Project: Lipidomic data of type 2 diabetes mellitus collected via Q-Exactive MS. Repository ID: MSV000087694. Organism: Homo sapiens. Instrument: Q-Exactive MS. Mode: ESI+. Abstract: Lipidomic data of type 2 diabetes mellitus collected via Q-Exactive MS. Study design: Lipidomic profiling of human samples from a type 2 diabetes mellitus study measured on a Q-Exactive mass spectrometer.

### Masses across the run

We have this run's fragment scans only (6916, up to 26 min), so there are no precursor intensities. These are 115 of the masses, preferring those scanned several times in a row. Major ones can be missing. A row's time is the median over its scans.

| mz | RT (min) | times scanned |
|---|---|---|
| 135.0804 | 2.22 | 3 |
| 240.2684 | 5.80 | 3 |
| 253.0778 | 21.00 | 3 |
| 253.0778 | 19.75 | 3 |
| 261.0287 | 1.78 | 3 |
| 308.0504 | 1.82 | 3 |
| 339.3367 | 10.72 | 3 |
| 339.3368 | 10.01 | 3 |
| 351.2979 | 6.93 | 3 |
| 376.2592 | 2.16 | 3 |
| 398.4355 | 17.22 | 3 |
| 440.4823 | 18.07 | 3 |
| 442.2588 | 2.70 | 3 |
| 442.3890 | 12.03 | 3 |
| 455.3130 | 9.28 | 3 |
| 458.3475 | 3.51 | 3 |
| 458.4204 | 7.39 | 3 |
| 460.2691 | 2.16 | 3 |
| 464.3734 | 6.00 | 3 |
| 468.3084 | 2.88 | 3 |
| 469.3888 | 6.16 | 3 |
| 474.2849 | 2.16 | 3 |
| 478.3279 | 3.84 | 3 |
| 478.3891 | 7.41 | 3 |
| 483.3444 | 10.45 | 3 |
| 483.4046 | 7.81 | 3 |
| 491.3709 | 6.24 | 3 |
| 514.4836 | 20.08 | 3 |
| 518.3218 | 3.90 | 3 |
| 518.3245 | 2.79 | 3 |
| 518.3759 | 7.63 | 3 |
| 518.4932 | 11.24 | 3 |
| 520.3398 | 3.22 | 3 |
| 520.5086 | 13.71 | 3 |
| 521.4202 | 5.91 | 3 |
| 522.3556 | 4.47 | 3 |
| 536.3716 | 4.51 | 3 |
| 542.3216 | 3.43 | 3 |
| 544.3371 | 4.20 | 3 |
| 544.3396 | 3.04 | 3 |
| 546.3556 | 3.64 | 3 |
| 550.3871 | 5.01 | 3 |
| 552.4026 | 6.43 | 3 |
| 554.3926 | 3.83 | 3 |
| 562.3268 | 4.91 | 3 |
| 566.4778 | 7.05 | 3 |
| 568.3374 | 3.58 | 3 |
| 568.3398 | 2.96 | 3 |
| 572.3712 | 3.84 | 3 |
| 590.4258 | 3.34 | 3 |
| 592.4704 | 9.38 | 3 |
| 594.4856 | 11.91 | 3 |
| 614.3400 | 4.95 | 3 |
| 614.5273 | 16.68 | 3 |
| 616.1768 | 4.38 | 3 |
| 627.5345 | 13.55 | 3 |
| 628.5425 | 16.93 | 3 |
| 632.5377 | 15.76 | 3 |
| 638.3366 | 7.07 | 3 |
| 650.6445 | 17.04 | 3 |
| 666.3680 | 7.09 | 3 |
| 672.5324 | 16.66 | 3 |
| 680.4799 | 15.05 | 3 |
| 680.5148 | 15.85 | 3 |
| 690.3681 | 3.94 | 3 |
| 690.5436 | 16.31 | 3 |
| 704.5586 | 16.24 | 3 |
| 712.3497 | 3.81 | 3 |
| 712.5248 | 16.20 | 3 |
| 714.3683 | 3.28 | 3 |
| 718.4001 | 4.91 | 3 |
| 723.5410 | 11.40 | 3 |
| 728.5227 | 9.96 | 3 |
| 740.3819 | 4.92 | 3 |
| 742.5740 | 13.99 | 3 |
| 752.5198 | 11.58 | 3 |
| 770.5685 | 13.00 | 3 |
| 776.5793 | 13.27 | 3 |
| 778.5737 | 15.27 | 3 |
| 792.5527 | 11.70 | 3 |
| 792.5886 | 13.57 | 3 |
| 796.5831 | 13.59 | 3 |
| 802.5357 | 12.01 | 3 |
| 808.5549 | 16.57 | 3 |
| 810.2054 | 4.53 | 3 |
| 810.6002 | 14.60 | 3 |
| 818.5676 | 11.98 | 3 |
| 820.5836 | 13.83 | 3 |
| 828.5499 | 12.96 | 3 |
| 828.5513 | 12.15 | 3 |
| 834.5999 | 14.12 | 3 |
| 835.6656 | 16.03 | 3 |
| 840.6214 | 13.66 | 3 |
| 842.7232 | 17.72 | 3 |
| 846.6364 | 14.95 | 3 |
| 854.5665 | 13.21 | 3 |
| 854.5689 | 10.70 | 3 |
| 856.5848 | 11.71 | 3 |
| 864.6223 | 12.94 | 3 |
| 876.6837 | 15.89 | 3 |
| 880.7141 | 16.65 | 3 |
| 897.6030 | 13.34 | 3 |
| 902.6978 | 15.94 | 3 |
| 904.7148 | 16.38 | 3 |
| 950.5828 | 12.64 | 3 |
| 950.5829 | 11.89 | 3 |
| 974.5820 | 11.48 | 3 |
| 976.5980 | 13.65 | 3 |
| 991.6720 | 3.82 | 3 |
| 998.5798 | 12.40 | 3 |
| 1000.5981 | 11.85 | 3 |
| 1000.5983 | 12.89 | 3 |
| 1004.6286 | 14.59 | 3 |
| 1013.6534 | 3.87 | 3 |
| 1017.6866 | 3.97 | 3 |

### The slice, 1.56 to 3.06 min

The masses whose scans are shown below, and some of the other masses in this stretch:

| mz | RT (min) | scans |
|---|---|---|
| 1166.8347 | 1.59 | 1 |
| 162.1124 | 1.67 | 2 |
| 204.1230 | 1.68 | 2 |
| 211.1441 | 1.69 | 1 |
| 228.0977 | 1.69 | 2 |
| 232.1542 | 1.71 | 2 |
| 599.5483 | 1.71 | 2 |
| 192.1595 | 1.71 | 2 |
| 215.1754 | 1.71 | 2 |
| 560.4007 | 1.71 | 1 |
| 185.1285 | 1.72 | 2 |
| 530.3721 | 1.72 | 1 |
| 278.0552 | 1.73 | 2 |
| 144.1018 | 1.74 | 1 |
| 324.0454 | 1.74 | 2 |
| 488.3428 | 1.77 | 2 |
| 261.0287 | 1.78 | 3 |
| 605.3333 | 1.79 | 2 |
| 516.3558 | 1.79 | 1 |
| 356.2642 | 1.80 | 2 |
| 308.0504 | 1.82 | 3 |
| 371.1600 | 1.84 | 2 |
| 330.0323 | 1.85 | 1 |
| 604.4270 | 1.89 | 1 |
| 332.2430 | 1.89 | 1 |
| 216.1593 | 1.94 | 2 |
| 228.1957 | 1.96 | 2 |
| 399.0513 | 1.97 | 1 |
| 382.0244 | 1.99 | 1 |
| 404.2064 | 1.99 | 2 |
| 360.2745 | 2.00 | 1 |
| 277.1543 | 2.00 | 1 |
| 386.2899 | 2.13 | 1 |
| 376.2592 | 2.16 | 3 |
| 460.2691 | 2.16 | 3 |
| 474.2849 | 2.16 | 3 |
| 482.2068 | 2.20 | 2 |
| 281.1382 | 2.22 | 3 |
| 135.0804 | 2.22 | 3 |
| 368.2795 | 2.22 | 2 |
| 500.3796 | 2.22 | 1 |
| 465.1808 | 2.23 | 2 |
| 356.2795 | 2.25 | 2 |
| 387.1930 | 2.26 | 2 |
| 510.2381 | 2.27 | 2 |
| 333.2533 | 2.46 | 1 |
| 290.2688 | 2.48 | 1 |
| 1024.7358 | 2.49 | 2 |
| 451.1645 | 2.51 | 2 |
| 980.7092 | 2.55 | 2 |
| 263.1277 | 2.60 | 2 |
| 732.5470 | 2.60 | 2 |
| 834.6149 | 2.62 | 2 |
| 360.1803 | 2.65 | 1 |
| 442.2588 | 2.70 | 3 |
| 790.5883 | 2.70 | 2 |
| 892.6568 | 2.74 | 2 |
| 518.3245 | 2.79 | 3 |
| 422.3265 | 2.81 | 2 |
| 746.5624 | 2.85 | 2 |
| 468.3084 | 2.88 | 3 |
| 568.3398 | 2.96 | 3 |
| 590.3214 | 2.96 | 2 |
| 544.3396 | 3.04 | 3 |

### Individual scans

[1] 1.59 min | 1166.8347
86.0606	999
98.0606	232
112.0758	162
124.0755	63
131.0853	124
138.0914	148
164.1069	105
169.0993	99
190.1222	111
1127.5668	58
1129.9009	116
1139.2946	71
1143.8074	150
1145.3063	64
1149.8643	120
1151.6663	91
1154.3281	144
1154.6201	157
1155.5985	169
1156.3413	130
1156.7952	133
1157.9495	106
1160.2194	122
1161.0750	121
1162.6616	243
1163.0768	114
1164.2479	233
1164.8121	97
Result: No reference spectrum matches. No formula scored well. Fragments with one fitting formula: 138.0914 C8H12NO+, 112.0758 C6H10NO+, 98.0606 C5H8NO+, 86.0606 C4H8NO+.

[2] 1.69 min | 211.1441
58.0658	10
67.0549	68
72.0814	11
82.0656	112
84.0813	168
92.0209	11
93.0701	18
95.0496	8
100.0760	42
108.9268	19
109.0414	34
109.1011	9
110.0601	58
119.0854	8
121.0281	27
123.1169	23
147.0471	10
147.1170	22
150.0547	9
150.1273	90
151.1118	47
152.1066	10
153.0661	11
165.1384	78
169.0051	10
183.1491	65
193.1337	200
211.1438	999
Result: Composition C11H19N2O2+; not identified further. (p = 1.00).
Peak assignments: 58.0658 C3H8N+; 67.0549 C5H7+; 72.0814 C4H10N+; 82.0656 C5H8N+; 84.0813 C5H10N+; 93.0701 C7H9+; 95.0496 C6H7O+; 100.0760 C5H10NO+; 109.1011 C8H13+; 110.0601 C6H8NO+; 119.0854 C9H11+; 123.1169 C9H15+; 150.1273 C10H16N+; 151.1118 C10H15O+; 152.1066 C9H14NO+; 153.0661 C7H9N2O2+; 165.1384 C10H17N2+; 183.1491 C10H19N2O+; 193.1337 C11H17N2O+; 211.1438 precursor

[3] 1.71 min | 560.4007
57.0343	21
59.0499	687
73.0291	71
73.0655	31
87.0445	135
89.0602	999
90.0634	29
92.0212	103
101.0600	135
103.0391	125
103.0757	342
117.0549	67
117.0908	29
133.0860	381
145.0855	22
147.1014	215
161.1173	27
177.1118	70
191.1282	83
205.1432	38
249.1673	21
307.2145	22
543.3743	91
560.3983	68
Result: Ion C26H58NO11+, likely [M+NH4]+ of C26H54O11; structure open. (p = 0.94). Class: Organooxygen compounds.
Peak assignments: 59.0499 C3H7O+; 73.0291 C3H5O2+; 87.0445 C4H7O2+; 89.0602 C4H9O2+; 101.0600 C5H9O2+; 103.0391 C4H7O3+; 103.0757 C5H11O2+; 117.0549 C5H9O3+; 133.0860 C6H13O3+; 147.1014 C7H15O3+; 177.1118 C8H17O4+; 191.1282 C9H19O4+; 543.3743 C26H55O11+; 560.3983 precursor

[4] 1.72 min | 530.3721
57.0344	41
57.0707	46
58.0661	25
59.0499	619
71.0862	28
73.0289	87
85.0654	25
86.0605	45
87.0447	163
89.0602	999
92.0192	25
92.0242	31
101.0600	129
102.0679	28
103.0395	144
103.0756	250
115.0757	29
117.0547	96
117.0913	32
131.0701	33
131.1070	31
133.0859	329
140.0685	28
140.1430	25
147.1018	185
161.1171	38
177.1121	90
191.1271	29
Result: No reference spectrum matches. No formula scored well. Fragments with one fitting formula: 147.1018 C7H15O3+, 133.0859 C6H13O3+, 117.0547 C5H9O3+, 103.0756 C5H11O2+, 103.0395 C4H7O3+, 101.0600 C5H9O2+, 89.0602 C4H9O2+, 87.0447 C4H7O2+, 73.0289 C3H5O2+.

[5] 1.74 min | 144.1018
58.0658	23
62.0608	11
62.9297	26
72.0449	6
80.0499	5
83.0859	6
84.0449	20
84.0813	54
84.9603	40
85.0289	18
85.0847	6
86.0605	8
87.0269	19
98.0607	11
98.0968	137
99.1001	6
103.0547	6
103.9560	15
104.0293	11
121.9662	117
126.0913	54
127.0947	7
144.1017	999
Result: Composition C7H14NO2+; not identified further. (p = 0.99).
Peak assignments: 58.0658 C3H8N+; 62.0608 C2H8NO+; 72.0449 C3H6NO+; 83.0859 C6H11+; 84.0449 C4H6NO+; 84.0813 C5H10N+; 85.0289 C4H5O2+; 86.0605 C4H8NO+; 98.0607 C5H8NO+; 98.0968 C6H12N+; 126.0913 C7H12NO+; 144.1017 precursor

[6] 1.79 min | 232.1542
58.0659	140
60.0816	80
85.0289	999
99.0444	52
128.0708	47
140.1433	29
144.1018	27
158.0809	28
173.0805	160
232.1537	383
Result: CAR 4:0, C11H22NO4, [M]+ (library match). (acylcarnitine).
Peak assignments: 60.0816 C3H10N+; 85.0289 C4H5O2+; 144.1018 C7H14NO2+; 173.0805 C8H13O4+; 232.1537 precursor

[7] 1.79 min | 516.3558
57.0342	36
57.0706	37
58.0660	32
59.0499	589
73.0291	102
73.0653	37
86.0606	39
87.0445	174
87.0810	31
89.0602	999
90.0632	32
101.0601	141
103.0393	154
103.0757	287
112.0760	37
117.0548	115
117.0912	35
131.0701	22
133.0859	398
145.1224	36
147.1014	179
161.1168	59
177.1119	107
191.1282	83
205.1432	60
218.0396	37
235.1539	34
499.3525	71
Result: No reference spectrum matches. No formula scored well. Fragments with one fitting formula: 133.0859 C6H13O3+, 117.0548 C5H9O3+, 103.0757 C5H11O2+, 103.0393 C4H7O3+, 101.0601 C5H9O2+, 89.0602 C4H9O2+, 87.0445 C4H7O2+, 73.0291 C3H5O2+.

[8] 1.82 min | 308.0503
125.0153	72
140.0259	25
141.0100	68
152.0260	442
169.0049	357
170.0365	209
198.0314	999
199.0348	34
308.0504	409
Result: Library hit: Clopidogrel carboxylic acid; C15H14ClNO2S; [M+H]+; O=C(O)C(c1ccccc1Cl)N1CCc2sccc2C1. Belongs to Carboxylic acids and derivatives.
Peak assignments: 125.0153 C7H6Cl+ chlorobenzyl; 140.0259 C7H7ClN+; 141.0100 C7H6ClO+; 152.0260 C8H7ClN+; 169.0049 C8H6ClO2+ (piece *C(C(=O)O)c1ccccc1Cl); 170.0365 C8H9ClNO+; 198.0314 C9H9ClNO2+; 308.0504 precursor

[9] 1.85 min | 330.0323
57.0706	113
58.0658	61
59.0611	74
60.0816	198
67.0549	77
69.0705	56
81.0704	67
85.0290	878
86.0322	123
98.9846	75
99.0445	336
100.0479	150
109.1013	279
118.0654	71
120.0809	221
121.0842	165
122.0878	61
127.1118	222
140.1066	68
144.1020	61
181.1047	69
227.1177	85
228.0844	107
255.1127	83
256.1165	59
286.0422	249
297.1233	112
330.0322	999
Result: Elutes with scan 8, and the two masses fit one molecule, C15H14ClNO2S, as [M+H]+ there and [M+Na]+ here. C15H14ClNO2S, seen as [M+Na]+; assigned to Clopidogrel carboxylic acid, O=C(O)C(c1ccccc1Cl)N1CCc2sccc2C1. (p = 0.92). Class: Carboxylic acids and derivatives. This ion alone may not settle the call.
Peak assignments: 57.0706 C4H9+; 58.0658 C3H8N+; 60.0816 C3H10N+; 67.0549 C5H7+; 69.0705 C5H9+; 81.0704 C6H9+; 85.0290 C4H5O2+; 99.0445 C5H7O2+; 118.0654 C8H8N+; 120.0809 C8H10N+; 228.0844 C14H14NS+; 330.0322 precursor

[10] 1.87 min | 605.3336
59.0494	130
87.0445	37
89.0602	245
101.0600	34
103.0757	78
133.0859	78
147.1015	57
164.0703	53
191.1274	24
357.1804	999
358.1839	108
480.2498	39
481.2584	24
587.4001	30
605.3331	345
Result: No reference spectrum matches. No formula scored well. Fragments with one fitting formula: 133.0859 C6H13O3+, 103.0757 C5H11O2+, 89.0602 C4H9O2+, 59.0494 C3H7O+.

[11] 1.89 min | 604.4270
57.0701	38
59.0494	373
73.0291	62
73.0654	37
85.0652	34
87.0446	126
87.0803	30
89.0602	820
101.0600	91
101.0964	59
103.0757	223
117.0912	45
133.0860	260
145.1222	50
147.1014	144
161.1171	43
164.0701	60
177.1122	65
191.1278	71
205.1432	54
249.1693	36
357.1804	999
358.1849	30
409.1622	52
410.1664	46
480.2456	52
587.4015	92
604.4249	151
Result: Ion C28H62NO12+, likely [M+NH4]+ of C28H58O12; structure open. (p = 0.99). Class: Organooxygen compounds.
Peak assignments: 59.0494 C3H7O+; 73.0291 C3H5O2+; 87.0446 C4H7O2+; 89.0602 C4H9O2+; 101.0600 C5H9O2+; 101.0964 C6H13O+; 103.0757 C5H11O2+; 117.0912 C6H13O2+; 133.0860 C6H13O3+; 145.1222 C8H17O2+; 147.1014 C7H15O3+; 161.1171 C8H17O3+; 164.0701 C9H10NO2+; 177.1122 C8H17O4+; 191.1278 C9H19O4+; 205.1432 C10H21O4+; 587.4015 C28H59O12+; 604.4249 precursor

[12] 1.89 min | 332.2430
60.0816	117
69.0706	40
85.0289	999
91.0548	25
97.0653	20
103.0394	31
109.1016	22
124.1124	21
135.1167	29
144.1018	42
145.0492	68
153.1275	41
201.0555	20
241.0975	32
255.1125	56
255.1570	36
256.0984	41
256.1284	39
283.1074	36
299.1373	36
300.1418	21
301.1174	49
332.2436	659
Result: CAR 10:0;O, C17H33NO5, [M+H]+; acylcarnitine by its class-specific fragments.
Peak assignments: 60.0816 C3H10N+; 69.0706 C5H9+; 85.0289 C4H5O2+; 144.1018 C7H14NO2+; 145.0492 C6H9O4+; 153.1275 C10H17O+; 332.2436 precursor

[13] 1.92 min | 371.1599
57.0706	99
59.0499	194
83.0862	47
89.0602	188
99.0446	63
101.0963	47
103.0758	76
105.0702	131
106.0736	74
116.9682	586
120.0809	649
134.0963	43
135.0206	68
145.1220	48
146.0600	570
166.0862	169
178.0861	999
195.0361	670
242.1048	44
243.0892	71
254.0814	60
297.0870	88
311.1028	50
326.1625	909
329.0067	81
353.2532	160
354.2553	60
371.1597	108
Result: Ion C20H23N2O5+, likely [M+H]+ of C20H22N2O5; structure open. (p = 0.97). Class: Carboxylic acids and derivatives.
Peak assignments: 57.0706 C4H9+; 59.0499 C3H7O+; 83.0862 C6H11+; 99.0446 C5H7O2+; 101.0963 C6H13O+; 103.0758 C5H11O2+; 105.0702 C8H9+; 120.0809 C8H10N+; 134.0963 C9H12N+; 145.1220 C8H17O2+; 146.0600 C9H8NO+; 166.0862 C9H12NO2+; 178.0861 C10H12NO2+; 254.0814 C15H12NO3+; 297.0870 C16H13N2O4+; 311.1028 C17H15N2O4+; 326.1625 C19H22N2O3+•; 371.1597 precursor
Possible structures for C20H22N2O5 [M+H]+ (probability): COC(=O)NC(Cc1ccccc1)C(=O)NC(Cc1ccccc1)C(=O)O, p=0.49; something else, p=0.51

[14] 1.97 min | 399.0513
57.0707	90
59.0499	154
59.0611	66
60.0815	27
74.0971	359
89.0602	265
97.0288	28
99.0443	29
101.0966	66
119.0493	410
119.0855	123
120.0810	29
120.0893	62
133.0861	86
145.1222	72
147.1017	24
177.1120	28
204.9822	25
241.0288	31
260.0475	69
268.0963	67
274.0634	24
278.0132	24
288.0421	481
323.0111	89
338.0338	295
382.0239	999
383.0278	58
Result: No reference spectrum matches. No formula scored well. Fragments with one fitting formula: 133.0861 C6H13O3+, 119.0855 C9H11+, 101.0966 C6H13O+, 89.0602 C4H9O2+, 74.0971 C4H12N+, 59.0611 C2H7N2+.

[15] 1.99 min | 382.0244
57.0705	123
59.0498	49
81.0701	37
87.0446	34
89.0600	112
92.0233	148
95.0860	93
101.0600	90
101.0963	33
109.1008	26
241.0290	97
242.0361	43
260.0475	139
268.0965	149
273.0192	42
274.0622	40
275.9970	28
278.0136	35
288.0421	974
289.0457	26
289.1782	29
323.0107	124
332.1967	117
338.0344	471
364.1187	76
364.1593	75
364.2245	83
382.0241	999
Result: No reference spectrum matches. No formula scored well. Fragments with one fitting formula: 101.0600 C5H9O2+, 95.0860 C7H11+, 89.0600 C4H9O2+, 59.0498 C3H7O+, 57.0705 C4H9+.

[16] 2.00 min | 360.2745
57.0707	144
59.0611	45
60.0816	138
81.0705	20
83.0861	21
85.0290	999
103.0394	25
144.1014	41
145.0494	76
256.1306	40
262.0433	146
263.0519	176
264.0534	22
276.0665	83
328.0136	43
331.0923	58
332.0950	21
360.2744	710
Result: CAR 12:0;O, C19H37NO5, [M+H]+; acylcarnitine by its class-specific fragments.
Peak assignments: 57.0707 C4H9+; 60.0816 C3H10N+; 85.0290 C4H5O2+; 144.1014 C7H14NO2+; 145.0494 C6H9O4+; 360.2744 precursor

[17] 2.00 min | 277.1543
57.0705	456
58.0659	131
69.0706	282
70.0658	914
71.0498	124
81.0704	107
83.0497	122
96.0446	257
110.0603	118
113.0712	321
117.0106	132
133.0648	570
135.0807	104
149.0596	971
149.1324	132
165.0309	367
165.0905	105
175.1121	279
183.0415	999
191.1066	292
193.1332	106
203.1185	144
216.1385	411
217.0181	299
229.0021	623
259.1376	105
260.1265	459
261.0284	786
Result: Composition C15H21N2O3+; not identified further. (p = 0.92).
Peak assignments: 57.0705 C4H9+; 58.0659 C3H8N+; 69.0706 C5H9+; 70.0658 C4H8N+; 71.0498 C4H7O+; 81.0704 C6H9+; 83.0497 C5H7O+; 96.0446 C5H6NO+; 110.0603 C6H8NO+; 113.0712 C5H9N2O+; 133.0648 C9H9O+; 135.0807 C9H11O+; 149.0596 C9H9O2+; 149.1324 C11H17+; 165.0309 C7H5N2O3+; 165.0905 C10H13O2+; 175.1121 C12H15O+; 191.1066 C12H15O2+; 193.1332 C11H17N2O+; 203.1185 C12H15N2O+; 216.1385 C14H18NO+

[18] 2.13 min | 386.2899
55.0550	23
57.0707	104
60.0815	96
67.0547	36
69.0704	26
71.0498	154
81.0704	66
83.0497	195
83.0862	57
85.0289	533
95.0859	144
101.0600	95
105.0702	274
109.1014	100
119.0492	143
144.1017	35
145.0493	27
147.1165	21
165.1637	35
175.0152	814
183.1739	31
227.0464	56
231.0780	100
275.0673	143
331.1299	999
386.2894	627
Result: CAR 14:1;O, C21H39NO5, [M+H]+; acylcarnitine by its class-specific fragments.
Peak assignments: 57.0707 C4H9+; 60.0815 C3H10N+; 71.0498 C4H7O+; 81.0704 C6H9+; 83.0497 C5H7O+; 83.0862 C6H11+; 85.0289 C4H5O2+; 95.0859 C7H11+; 101.0600 C5H9O2+; 105.0702 C8H9+; 109.1014 C8H13+; 119.0492 C8H7O+; 386.2894 precursor

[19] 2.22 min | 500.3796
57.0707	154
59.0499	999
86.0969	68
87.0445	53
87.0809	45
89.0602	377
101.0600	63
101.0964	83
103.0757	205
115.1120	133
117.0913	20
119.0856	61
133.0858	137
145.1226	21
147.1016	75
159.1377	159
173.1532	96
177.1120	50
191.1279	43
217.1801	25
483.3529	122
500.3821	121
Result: Ion C24H54NO9+, likely [M+NH4]+ of C24H50O9; structure open. (p = 0.94). Class: Organooxygen compounds.
Peak assignments: 57.0707 C4H9+; 59.0499 C3H7O+; 87.0445 C4H7O2+; 87.0809 C5H11O+; 89.0602 C4H9O2+; 101.0600 C5H9O2+; 101.0964 C6H13O+; 103.0757 C5H11O2+; 115.1120 C7H15O+; 119.0856 C9H11+; 133.0858 C6H13O3+; 147.1016 C7H15O3+; 159.1377 C9H19O2+; 173.1532 C10H21O2+; 177.1120 C8H17O4+; 191.1279 C9H19O4+; 483.3529 C24H51O9+; 500.3821 precursor

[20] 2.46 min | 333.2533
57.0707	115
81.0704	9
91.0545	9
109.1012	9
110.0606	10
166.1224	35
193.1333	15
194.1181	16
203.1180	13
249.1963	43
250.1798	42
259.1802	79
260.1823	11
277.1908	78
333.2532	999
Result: Ion C20H33N2O2+, likely [M+H]+ of C20H32N2O2; structure open. (p = 0.97). Class: Benzene and substituted derivatives.
Peak assignments: 57.0707 C4H9+; 81.0704 C6H9+; 91.0545 C7H7+; 109.1012 C8H13+; 110.0606 C6H8NO+; 166.1224 C10H16NO+; 193.1333 C11H17N2O+; 194.1181 C11H16NO2+; 203.1180 C12H15N2O+; 249.1963 C15H25N2O+; 333.2532 precursor
Possible structures for C20H32N2O2 [M+H]+ (probability): CC(C)(C)C(=O)Nc1cc(NC(=O)C(C)(C)C)cc(C(C)(C)C)c1 (in silico), p=0.20; something else, p=0.80

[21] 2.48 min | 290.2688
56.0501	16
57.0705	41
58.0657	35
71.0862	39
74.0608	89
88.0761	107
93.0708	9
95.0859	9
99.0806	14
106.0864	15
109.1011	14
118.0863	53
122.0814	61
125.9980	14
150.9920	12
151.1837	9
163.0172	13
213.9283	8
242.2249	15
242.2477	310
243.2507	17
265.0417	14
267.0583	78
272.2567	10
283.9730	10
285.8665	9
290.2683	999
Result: Composition C16H36NO3+; not identified further. (p = 0.99). Class: Organonitrogen compounds.
Peak assignments: 56.0501 C3H6N+; 57.0705 C4H9+; 58.0657 C3H8N+; 71.0862 C5H11+; 74.0608 C3H8NO+; 88.0761 C4H10NO+; 99.0806 C6H11O+; 106.0864 C4H12NO2+; 109.1011 C8H13+; 118.0863 C5H12NO2+; 122.0814 C4H12NO3+; 242.2477 C15H32NO+; 290.2683 precursor
Possible structures for C16H35NO3 [M+H]+ (probability): N,N-bis(2-hydroxyethyl)dodecan-1-amine oxide, CCCCCCCCCCCC[N+]([O-])(CCO)CCO, p=0.52; something else, p=0.48

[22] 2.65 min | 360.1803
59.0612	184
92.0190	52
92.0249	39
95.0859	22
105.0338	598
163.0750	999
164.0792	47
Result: Composition C20H26NO5+; not identified further. This ion alone may not settle the call. (p = 0.93).
Peak assignments: 105.0338 C7H5O+; 163.0750 C10H11O2+

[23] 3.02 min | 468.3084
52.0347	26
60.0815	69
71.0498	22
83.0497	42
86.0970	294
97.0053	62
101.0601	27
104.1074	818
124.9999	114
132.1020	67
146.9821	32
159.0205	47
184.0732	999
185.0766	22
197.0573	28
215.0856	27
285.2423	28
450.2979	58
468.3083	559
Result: Composition C22H47NO7P+; not identified further. (p = 1.00). Class: Glycerophospholipids.
Peak assignments: 60.0815 C3H10N+; 83.0497 C5H7O+; 86.0970 C5H12N+; 97.0053 CH6O3P+; 104.1074 C5H14NO+; 124.9999 C2H6O4P+; 132.1020 C6H14NO2+; 159.0205 C6H8O3P+; 184.0732 C5H15NO4P+; 450.2979 C22H45NO6P+; 468.3083 precursor

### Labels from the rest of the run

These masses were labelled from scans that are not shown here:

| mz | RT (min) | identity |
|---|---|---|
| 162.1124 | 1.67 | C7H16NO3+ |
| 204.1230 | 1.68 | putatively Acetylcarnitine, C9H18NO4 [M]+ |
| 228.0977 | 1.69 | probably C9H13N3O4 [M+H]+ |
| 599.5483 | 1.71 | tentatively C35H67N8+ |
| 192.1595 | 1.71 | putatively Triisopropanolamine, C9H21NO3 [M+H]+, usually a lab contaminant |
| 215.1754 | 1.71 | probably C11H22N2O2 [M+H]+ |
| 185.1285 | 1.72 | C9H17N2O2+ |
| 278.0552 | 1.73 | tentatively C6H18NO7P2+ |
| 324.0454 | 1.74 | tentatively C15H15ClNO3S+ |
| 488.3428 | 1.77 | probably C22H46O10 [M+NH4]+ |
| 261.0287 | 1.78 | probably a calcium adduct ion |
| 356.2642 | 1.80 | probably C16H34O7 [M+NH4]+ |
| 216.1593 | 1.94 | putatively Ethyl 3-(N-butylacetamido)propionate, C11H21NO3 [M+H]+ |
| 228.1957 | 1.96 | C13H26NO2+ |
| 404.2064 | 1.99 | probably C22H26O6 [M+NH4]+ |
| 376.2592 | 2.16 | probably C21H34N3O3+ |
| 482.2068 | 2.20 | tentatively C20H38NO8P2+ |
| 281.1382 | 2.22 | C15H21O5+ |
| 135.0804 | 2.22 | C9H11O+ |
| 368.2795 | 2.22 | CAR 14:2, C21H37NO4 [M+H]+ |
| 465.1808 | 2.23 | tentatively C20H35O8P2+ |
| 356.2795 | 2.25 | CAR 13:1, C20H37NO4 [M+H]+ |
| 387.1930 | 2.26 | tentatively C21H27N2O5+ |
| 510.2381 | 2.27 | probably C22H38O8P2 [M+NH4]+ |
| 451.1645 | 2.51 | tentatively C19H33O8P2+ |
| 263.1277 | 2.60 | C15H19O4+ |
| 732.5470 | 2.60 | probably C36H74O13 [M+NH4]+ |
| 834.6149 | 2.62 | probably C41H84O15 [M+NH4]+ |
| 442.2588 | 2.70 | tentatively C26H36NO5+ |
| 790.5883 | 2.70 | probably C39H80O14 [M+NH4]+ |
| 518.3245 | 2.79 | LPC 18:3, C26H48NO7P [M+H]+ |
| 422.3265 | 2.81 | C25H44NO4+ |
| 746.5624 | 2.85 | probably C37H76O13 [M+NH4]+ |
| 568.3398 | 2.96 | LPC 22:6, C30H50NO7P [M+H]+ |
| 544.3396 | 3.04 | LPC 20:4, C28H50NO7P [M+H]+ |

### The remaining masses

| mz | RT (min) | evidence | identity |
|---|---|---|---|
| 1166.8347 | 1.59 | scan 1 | no label |
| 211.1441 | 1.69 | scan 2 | C11H19N2O2+ |
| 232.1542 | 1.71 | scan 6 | putatively CAR 4:0, C11H22NO4 [M]+ |
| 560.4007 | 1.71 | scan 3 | probably C26H54O11 [M+NH4]+ |
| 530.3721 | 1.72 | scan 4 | no label |
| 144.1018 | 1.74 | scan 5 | C7H14NO2+ |
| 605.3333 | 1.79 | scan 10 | no label |
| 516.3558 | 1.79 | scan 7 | no label |
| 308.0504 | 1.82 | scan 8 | putatively Clopidogrel carboxylic acid, C15H14ClNO2S [M+H]+ |
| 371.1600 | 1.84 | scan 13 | probably C20H22N2O5 [M+H]+ |
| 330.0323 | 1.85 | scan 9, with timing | probably [M+Na]+ of the molecule that gives 308.0504 (putatively Clopidogrel carboxylic acid) |
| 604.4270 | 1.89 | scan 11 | probably C28H58O12 [M+NH4]+ |
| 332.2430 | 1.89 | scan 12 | CAR 10:0;O, C17H33NO5 [M+H]+ |
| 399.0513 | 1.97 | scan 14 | no label |
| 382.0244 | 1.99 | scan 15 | no label |
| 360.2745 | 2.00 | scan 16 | CAR 12:0;O, C19H37NO5 [M+H]+ |
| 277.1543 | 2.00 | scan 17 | C15H21N2O3+ |
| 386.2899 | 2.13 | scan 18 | CAR 14:1;O, C21H39NO5 [M+H]+ |
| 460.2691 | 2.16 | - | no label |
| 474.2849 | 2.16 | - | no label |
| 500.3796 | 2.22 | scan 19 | probably C24H50O9 [M+NH4]+ |
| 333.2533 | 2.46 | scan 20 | probably C20H32N2O2 [M+H]+ |
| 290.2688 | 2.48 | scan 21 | C16H36NO3+ |
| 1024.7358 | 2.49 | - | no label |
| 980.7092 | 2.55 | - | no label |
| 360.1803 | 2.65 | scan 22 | probably C20H26NO5+ |
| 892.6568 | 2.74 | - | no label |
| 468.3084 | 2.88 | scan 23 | C22H47NO7P+ |
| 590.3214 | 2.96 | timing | probably [M+Na]+ of the molecule that gives 568.3398 (LPC 22:6) |

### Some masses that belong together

- At 1.82 min, 2 masses probably come from one molecule, putatively Clopidogrel carboxylic acid (C15H14ClNO2S): 308.0504 [M+H]+ and 330.0323 [M+Na]+.
- At 2.96 min, 2 masses probably come from one molecule, LPC 22:6 (C30H50NO7P): 568.3398 [M+H]+ and 590.3214 [M+Na]+.